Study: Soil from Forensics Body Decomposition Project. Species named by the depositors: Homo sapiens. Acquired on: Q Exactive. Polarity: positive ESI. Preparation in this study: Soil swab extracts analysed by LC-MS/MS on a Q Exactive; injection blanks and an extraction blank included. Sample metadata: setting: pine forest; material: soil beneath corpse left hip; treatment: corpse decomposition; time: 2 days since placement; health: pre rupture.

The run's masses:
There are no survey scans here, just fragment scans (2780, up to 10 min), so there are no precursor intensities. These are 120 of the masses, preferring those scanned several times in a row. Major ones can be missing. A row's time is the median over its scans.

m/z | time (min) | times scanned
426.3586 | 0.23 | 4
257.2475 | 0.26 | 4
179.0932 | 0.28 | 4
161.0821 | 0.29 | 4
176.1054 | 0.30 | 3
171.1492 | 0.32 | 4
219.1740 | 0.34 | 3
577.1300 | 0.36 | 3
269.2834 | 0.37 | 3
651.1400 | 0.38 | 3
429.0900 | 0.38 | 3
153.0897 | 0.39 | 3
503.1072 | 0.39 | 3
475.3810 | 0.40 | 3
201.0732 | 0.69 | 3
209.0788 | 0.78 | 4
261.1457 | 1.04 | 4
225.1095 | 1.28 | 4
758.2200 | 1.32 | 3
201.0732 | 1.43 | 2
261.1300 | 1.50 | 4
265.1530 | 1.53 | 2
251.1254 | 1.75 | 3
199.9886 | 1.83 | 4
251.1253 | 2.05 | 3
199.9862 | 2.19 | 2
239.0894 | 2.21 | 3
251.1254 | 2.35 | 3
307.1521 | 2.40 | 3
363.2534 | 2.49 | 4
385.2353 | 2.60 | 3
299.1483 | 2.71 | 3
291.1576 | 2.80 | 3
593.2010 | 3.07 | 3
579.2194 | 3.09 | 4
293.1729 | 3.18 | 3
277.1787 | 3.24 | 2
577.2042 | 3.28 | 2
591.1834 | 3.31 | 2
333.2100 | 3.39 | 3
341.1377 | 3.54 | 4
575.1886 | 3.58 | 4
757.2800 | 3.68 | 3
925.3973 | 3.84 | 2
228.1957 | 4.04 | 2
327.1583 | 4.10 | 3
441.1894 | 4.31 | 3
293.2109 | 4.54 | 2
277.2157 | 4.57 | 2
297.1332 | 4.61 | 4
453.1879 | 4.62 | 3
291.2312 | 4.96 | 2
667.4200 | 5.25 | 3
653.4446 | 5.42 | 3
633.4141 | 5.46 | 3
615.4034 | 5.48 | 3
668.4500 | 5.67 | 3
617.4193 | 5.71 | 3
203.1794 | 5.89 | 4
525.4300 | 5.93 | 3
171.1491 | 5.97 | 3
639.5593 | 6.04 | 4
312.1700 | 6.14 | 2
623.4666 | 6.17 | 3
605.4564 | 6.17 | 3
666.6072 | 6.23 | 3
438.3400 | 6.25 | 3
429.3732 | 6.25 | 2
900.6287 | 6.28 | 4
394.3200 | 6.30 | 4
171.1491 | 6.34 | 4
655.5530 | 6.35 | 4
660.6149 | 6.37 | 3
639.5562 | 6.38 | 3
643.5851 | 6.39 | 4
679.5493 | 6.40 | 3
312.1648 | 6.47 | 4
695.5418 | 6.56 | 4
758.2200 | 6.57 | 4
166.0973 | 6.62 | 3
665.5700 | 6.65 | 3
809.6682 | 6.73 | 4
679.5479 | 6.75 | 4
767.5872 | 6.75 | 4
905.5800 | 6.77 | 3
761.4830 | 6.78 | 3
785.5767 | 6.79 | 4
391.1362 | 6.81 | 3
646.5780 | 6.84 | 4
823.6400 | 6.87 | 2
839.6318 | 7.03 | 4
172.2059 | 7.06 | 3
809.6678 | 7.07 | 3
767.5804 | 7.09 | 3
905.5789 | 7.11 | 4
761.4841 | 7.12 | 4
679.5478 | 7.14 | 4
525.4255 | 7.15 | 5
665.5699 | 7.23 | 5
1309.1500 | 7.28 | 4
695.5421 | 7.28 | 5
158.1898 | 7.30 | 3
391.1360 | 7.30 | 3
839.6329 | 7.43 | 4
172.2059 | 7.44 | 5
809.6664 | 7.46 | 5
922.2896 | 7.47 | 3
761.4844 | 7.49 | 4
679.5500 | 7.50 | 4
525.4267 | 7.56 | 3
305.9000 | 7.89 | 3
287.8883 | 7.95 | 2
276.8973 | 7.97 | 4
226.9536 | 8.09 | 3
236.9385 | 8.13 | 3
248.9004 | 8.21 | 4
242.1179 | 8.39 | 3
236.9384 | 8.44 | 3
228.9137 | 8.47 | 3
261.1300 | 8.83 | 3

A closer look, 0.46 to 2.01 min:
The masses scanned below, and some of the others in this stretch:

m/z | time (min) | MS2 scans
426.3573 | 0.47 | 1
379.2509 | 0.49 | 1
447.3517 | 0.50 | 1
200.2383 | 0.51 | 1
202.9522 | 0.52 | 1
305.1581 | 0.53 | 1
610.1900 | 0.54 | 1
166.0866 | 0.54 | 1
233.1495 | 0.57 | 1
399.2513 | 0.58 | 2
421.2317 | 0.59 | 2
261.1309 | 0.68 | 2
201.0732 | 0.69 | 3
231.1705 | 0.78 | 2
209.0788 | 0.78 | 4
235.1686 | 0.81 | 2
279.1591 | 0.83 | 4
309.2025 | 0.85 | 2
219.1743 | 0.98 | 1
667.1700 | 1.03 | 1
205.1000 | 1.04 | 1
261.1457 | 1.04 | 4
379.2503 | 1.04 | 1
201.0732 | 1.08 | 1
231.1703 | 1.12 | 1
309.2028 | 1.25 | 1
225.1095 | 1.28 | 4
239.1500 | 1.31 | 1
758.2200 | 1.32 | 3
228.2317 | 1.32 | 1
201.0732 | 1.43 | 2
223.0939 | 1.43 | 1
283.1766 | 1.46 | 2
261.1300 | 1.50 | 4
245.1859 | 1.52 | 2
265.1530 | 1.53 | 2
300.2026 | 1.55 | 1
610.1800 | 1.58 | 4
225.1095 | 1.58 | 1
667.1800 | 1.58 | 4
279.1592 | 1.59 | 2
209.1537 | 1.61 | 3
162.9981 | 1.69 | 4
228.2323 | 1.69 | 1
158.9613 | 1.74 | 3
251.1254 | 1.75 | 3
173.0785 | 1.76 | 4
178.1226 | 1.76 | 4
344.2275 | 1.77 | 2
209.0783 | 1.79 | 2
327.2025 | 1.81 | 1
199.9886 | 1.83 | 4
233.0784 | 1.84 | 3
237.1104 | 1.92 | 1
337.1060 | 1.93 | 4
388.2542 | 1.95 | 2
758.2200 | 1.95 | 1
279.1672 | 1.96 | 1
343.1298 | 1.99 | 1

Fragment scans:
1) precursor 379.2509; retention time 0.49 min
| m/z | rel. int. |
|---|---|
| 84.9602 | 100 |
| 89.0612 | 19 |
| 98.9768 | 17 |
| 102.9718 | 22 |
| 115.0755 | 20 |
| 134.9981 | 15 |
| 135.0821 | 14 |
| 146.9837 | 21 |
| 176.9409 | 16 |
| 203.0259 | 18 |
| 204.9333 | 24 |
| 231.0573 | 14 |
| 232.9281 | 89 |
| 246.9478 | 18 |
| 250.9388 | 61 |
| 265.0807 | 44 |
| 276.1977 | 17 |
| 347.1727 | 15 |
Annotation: Small ions: 115.0755 C6H11O2+. Formula: undetermined. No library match.

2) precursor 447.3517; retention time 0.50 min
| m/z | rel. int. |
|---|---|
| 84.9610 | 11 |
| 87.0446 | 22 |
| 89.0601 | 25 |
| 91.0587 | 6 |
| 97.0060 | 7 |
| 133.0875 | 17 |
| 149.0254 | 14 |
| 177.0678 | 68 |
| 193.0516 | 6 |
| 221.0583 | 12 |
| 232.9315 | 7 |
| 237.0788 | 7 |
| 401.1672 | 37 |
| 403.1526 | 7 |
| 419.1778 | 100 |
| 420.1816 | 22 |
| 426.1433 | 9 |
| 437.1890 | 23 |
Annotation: Small ions: 89.0601 C4H9O2+, 87.0446 C4H7O2+. Commonly read as 89.0601 (polyethylene glycol unit), though other structures fit. Formula: undetermined. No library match.

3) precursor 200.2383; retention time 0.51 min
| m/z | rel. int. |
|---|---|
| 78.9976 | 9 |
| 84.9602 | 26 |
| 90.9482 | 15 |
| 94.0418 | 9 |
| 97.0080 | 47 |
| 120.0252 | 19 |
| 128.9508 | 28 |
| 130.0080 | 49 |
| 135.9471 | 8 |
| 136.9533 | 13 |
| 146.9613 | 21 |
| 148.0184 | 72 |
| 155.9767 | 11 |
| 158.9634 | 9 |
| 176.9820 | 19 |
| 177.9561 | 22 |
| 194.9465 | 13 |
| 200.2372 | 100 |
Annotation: Likely inorganic or metal-containing ion. A better scan would help confirm this.

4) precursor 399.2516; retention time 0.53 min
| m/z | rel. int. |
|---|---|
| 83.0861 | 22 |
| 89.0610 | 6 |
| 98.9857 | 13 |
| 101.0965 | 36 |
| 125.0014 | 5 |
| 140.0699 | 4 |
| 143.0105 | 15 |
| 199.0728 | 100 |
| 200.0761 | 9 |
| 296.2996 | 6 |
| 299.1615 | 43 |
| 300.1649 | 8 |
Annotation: Assigned product ions: 299.1615 C12H28O6P+, 199.0728 C6H16O5P+. [M+H]+ of C18H39O7P. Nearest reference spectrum Tri(butoxyethyl)phosphate, CCCCOCCOP(=O)(OCCOCCCC)OCCOCCCC; the fit is partial, so an isomer is as likely. Compound class: Organic acids and derivatives / Organic phosphoric acids and derivatives.

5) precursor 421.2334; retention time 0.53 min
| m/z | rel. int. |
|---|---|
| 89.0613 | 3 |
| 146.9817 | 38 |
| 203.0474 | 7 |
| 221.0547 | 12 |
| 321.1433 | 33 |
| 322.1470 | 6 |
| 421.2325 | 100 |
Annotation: Elutes with scan 4, and together they fit one molecule, C18H39O7P, as [M+H]+ there and [M+Na]+ here. That would make the ion C18H39NaO7P+.

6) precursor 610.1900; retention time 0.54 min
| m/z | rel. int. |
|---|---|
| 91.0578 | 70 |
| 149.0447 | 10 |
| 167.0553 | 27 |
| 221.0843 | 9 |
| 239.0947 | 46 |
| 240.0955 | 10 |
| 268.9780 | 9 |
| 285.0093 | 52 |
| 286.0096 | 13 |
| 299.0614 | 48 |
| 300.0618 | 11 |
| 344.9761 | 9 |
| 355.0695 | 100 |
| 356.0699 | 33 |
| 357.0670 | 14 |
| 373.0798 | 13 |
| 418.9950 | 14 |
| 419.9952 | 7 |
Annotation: Likely siloxane background ion.

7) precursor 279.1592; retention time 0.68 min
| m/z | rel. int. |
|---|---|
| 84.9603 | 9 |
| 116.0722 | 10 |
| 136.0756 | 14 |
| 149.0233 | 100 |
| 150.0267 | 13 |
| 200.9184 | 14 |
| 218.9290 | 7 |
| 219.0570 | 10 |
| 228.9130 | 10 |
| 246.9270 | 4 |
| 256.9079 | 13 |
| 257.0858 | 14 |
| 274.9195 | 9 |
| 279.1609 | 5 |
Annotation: Ion C16H23O4+, likely [M+H]+ of C16H22O4; structure open. Class: Benzene and substituted derivatives.

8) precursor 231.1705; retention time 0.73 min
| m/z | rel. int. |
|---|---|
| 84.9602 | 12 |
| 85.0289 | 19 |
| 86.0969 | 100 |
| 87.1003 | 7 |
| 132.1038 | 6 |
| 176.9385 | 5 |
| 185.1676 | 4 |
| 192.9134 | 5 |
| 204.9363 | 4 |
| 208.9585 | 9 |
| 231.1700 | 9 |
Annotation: Assigned ions: 86.0969 C5H12N+, 85.0289 C4H5O2+. Ion C11H23N2O3+, likely [M+H]+ of C11H22N2O3; structure open. Class: Carboxylic acids and derivatives.

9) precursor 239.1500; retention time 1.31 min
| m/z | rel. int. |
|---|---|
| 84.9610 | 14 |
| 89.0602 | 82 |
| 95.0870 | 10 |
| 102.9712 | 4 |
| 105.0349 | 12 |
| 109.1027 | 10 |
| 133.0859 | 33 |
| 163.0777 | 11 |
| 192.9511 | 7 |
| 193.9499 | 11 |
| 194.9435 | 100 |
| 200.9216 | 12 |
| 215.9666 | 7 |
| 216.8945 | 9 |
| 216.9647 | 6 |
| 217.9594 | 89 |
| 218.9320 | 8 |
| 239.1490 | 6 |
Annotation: Assigned ions: 133.0859 C6H13O3+, 89.0602 C4H9O2+. Ion formula C10H23O6+; adduct and structure open. Some main peaks are unassigned, so the spectrum may be mixed.

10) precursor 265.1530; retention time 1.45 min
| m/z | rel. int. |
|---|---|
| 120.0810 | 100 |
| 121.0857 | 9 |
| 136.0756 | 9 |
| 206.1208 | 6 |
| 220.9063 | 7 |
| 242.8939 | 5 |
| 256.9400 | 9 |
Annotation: Ion C14H21N2O3+, likely [M+H]+ of C14H20N2O3; structure open. Class: Carboxylic acids and derivatives. A better scan would help confirm this.
Candidates for C14H20N2O3 [M+H]+, with the chance of each:
0.08 Phenylalanylvaline, CC(C)C(NC(=O)C(N)Cc1ccccc1)C(=O)O
0.05 CC(C)C(NC(=O)CNCc1ccccc1)C(=O)O
0.87 not listed

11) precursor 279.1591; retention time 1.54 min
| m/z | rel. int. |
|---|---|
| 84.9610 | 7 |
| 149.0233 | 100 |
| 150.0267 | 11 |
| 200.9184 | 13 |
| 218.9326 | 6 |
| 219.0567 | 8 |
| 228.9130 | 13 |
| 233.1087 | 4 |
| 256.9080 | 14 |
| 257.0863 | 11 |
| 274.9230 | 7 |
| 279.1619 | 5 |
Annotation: Ion C16H23O4+, likely [M+H]+ of C16H22O4; structure open. Class: Benzene and substituted derivatives.

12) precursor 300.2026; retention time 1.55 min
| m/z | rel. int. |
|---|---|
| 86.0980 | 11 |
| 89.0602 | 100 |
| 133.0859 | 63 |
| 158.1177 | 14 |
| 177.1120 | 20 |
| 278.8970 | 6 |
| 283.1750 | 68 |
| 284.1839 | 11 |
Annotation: Fragment formulas: 283.1750 C12H27O7+, 158.1177 C8H16NO2+, 133.0859 C6H13O3+, 89.0602 C4H9O2+. [M+NH4]+ of C12H26O7: Hexaethylene glycol, OCCOCCOCCOCCOCCOCCO. Class: Organooxygen compounds.
Candidates for C12H26O7 [M+NH4]+, with the chance of each:
0.91 Hexaethylene glycol, OCCOCCOCCOCCOCCOCCO
0.09 not listed

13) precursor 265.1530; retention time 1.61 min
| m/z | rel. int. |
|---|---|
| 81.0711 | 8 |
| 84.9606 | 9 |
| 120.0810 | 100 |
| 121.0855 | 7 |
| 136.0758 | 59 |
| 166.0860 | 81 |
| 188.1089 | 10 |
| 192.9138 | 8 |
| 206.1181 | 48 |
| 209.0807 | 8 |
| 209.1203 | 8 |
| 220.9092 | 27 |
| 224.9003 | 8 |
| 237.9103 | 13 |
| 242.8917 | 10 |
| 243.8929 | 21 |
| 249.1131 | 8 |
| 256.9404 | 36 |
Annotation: Ion C14H21N2O3+, likely [M+H]+ of C14H20N2O3; structure open. Class: Carboxylic acids and derivatives. A better scan would help confirm this.
Candidates for C14H20N2O3 [M+H]+, with the chance of each:
0.07 Phenylalanylvaline, CC(C)C(NC(=O)C(N)Cc1ccccc1)C(=O)O
0.04 CC(C)C(NC(=O)CNCc1ccccc1)C(=O)O
0.89 not listed

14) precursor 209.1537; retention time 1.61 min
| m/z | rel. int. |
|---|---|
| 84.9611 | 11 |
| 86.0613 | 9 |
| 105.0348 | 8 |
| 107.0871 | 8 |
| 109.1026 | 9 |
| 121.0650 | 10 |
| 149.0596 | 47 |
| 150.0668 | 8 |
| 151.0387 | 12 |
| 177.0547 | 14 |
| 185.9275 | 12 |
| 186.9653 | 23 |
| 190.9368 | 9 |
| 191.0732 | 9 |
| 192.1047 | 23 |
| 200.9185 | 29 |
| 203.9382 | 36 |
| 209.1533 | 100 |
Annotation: Small ions: 121.0650 C8H9O+. Formula: undetermined. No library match.

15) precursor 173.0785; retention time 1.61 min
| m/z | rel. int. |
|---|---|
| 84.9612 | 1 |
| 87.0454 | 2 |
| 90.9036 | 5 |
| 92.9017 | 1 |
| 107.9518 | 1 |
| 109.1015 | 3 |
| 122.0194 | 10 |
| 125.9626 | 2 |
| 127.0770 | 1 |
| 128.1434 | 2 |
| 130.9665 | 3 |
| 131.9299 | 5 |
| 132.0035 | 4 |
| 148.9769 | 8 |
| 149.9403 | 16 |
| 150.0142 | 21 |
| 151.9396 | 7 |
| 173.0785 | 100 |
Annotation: Best ion formula, uncertain: C6H14NaO4+. The call may need more than this one scan.

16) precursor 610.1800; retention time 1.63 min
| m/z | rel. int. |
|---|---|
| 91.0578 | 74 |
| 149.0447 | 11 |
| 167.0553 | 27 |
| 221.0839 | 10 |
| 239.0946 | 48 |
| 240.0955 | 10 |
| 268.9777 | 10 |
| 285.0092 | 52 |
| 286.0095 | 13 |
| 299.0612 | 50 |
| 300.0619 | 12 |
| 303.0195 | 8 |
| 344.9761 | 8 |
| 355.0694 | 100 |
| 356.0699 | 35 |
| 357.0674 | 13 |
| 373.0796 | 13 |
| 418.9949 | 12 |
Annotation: Likely siloxane background ion.

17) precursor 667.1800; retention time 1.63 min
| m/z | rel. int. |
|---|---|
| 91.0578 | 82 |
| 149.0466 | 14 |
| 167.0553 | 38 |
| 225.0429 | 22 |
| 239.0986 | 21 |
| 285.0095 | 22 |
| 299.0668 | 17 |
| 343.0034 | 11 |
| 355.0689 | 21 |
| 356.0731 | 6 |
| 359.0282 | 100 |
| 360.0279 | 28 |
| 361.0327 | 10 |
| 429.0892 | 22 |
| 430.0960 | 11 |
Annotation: Likely siloxane background ion.

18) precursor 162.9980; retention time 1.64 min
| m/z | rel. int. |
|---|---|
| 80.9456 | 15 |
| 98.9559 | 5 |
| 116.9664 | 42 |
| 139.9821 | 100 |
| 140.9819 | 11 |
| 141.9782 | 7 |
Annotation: Likely inorganic or metal-containing ion.

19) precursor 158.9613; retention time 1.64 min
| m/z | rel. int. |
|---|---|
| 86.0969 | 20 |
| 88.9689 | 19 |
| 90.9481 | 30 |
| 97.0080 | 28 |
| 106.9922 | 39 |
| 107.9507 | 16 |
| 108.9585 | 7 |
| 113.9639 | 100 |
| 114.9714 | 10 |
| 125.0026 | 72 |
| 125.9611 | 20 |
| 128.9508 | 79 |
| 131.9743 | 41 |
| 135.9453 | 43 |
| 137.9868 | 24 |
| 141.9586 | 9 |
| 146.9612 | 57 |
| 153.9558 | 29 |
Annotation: Likely salt cluster ion.

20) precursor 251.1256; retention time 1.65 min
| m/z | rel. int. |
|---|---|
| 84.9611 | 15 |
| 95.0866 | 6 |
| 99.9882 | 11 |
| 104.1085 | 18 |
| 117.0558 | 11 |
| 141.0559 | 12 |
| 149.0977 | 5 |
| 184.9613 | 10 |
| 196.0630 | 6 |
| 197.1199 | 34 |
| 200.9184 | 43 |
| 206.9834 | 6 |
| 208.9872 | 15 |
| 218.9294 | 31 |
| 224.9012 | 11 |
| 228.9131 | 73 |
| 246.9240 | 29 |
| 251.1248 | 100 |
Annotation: Best ion formula, uncertain: C12H20NaO4+. A better scan would help confirm this. Some main peaks are unassigned, so the spectrum may be mixed.

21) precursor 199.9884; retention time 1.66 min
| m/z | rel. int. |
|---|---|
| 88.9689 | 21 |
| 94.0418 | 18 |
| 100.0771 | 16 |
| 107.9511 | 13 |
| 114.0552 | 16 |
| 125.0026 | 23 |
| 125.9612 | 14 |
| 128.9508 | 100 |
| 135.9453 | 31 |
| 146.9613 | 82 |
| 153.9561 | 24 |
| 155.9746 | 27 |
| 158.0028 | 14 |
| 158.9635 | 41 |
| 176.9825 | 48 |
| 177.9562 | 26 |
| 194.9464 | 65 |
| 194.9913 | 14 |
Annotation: Likely inorganic or metal-containing ion.

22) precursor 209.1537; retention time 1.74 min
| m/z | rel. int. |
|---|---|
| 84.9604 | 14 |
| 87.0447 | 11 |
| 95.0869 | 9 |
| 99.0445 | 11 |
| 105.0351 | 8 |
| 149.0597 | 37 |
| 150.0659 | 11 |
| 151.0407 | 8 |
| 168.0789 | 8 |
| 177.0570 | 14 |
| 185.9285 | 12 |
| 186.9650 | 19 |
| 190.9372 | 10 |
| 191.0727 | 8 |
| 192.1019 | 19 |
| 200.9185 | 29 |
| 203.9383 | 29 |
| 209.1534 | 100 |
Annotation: Assigned product ions: 99.0445 C5H7O2+, 87.0447 C4H7O2+. Best ion formula, uncertain: C13H21O2+. Some main peaks are unassigned, so the spectrum may be mixed.

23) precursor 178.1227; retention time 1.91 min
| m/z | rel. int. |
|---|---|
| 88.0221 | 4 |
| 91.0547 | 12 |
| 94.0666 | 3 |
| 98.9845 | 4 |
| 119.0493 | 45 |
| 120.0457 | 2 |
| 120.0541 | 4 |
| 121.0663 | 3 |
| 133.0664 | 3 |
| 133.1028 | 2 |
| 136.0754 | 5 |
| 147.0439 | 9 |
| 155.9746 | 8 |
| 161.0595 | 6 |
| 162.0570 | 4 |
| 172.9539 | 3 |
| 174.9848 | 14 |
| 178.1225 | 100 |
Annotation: Peaks explained: 136.0754 C8H10NO+, 119.0493 C8H7O+, 91.0547 C7H7+. Ion formula C11H16NO+; adduct and structure open.
Candidates for C11H16NO [M]+, with the chance of each:
0.15 trimethyl(phenacyl)azanium, C[N+](C)(C)CC(=O)c1ccccc1
0.05 [(E)-2-(4-hydroxyphenyl)ethenyl]-trimethylazanium, C[N+](C)(C)C=Cc1ccc(O)cc1
0.03 trimethyl-(4-methylbenzoyl)azanium, Cc1ccc(C(=O)[N+](C)(C)C)cc1
0.77 not listed

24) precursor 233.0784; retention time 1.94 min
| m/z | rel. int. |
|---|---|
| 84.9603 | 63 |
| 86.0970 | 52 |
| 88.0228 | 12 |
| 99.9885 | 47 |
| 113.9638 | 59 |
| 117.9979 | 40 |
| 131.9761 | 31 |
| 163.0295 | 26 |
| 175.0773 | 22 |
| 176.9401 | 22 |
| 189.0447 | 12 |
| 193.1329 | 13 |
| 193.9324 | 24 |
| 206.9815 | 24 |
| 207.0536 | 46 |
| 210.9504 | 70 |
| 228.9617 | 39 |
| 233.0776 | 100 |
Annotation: Small ions: 86.0970 C5H12N+. Commonly read as 86.0970 (leucine or isoleucine immonium), though other structures fit. Formula: undetermined. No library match.

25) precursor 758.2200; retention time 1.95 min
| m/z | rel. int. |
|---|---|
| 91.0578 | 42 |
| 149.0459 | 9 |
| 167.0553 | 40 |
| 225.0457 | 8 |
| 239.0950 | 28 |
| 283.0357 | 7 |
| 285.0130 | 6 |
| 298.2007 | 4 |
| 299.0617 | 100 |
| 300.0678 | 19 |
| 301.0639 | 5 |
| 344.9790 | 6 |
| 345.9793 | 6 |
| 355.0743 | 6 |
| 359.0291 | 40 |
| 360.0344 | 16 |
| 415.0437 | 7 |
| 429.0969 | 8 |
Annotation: Likely siloxane background ion.

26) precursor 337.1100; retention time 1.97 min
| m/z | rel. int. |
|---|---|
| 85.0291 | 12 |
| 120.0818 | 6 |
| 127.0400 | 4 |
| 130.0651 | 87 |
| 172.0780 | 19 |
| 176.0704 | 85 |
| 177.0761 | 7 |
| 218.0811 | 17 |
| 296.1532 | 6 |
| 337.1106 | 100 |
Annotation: Small ions: 130.0651 C9H8N+, 85.0291 C4H5O2+. Commonly read as 130.0651 (indole methylene), though other structures fit. Formula: undetermined. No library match.

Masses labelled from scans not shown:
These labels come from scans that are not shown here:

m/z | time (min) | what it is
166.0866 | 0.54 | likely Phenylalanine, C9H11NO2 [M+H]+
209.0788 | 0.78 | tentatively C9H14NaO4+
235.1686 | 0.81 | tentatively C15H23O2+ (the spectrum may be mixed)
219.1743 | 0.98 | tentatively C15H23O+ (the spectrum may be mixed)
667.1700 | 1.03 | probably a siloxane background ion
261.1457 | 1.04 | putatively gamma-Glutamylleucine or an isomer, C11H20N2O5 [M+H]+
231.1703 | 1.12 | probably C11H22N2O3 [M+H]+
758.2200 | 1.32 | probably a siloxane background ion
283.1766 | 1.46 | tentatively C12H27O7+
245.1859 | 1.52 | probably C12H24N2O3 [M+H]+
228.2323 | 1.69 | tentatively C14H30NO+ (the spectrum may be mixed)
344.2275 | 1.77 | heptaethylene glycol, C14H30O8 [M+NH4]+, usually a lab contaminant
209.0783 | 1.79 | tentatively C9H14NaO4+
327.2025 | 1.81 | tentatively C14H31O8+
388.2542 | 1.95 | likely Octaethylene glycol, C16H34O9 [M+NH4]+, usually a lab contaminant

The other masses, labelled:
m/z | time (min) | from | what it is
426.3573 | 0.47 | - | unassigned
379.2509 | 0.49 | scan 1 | unassigned
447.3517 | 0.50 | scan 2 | unassigned
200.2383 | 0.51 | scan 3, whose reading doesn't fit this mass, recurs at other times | unassigned (perhaps background, or a peak's tail)
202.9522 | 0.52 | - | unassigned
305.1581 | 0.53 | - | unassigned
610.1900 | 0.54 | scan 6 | probably a siloxane background ion
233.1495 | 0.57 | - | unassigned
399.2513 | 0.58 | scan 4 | tentatively Tri(butoxyethyl)phosphate or an isomer, C18H39O7P [M+H]+, usually a lab contaminant
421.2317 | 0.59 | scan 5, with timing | probably [M+Na]+ of the molecule that gives 399.2513 (tentatively Tri(butoxyethyl)phosphate or an isomer), usually a lab contaminant
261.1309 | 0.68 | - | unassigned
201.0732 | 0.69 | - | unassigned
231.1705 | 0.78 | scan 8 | probably C11H22N2O3 [M+H]+
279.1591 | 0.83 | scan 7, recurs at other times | probably C16H22O4 [M+H]+ (perhaps background, or a peak's tail)
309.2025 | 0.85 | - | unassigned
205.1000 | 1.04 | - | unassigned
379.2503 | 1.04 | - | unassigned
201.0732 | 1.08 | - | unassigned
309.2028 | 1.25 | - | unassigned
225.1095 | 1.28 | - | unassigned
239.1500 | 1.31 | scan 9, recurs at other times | probably C10H23O6+ (the spectrum may be mixed) (perhaps background, or a peak's tail)
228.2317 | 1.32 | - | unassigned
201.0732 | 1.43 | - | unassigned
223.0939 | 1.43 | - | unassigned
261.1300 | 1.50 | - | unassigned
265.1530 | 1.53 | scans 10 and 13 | probably C14H20N2O3 [M+H]+
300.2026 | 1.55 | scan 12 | Hexaethylene glycol, C12H26O7 [M+NH4]+, usually a lab contaminant
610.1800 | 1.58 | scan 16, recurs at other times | probably a siloxane background ion (perhaps background, or a peak's tail)
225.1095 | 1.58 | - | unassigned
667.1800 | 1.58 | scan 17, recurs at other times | probably a siloxane background ion (perhaps background, or a peak's tail)
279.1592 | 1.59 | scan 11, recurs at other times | probably C16H22O4 [M+H]+ (perhaps background, or a peak's tail)
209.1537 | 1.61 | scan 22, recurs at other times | tentatively C13H21O2+ (the spectrum may be mixed) (perhaps background, or a peak's tail)
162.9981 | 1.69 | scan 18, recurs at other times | probably an inorganic or metal-containing ion (perhaps background, or a peak's tail)
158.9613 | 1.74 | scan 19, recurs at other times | probably a salt cluster ion (perhaps background, or a peak's tail)
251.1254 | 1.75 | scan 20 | tentatively C12H20NaO4+ (the spectrum may be mixed)
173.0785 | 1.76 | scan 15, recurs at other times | tentatively C6H14NaO4+ (perhaps background, or a peak's tail)
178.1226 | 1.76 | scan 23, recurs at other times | C11H16NO+ (perhaps background, or a peak's tail)
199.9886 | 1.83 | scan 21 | probably an inorganic or metal-containing ion
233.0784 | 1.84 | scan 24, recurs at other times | unassigned (perhaps background, or a peak's tail)
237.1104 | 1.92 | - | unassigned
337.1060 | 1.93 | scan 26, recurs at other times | unassigned (perhaps background, or a peak's tail)
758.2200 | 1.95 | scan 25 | probably a siloxane background ion
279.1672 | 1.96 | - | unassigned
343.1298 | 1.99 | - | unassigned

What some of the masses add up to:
- At 0.58 min, 2 masses probably come from one molecule, tentatively Tri(butoxyethyl)phosphate or an isomer (C18H39O7P), usually a lab contaminant: 399.2513 [M+H]+ and 421.2317 [M+Na]+.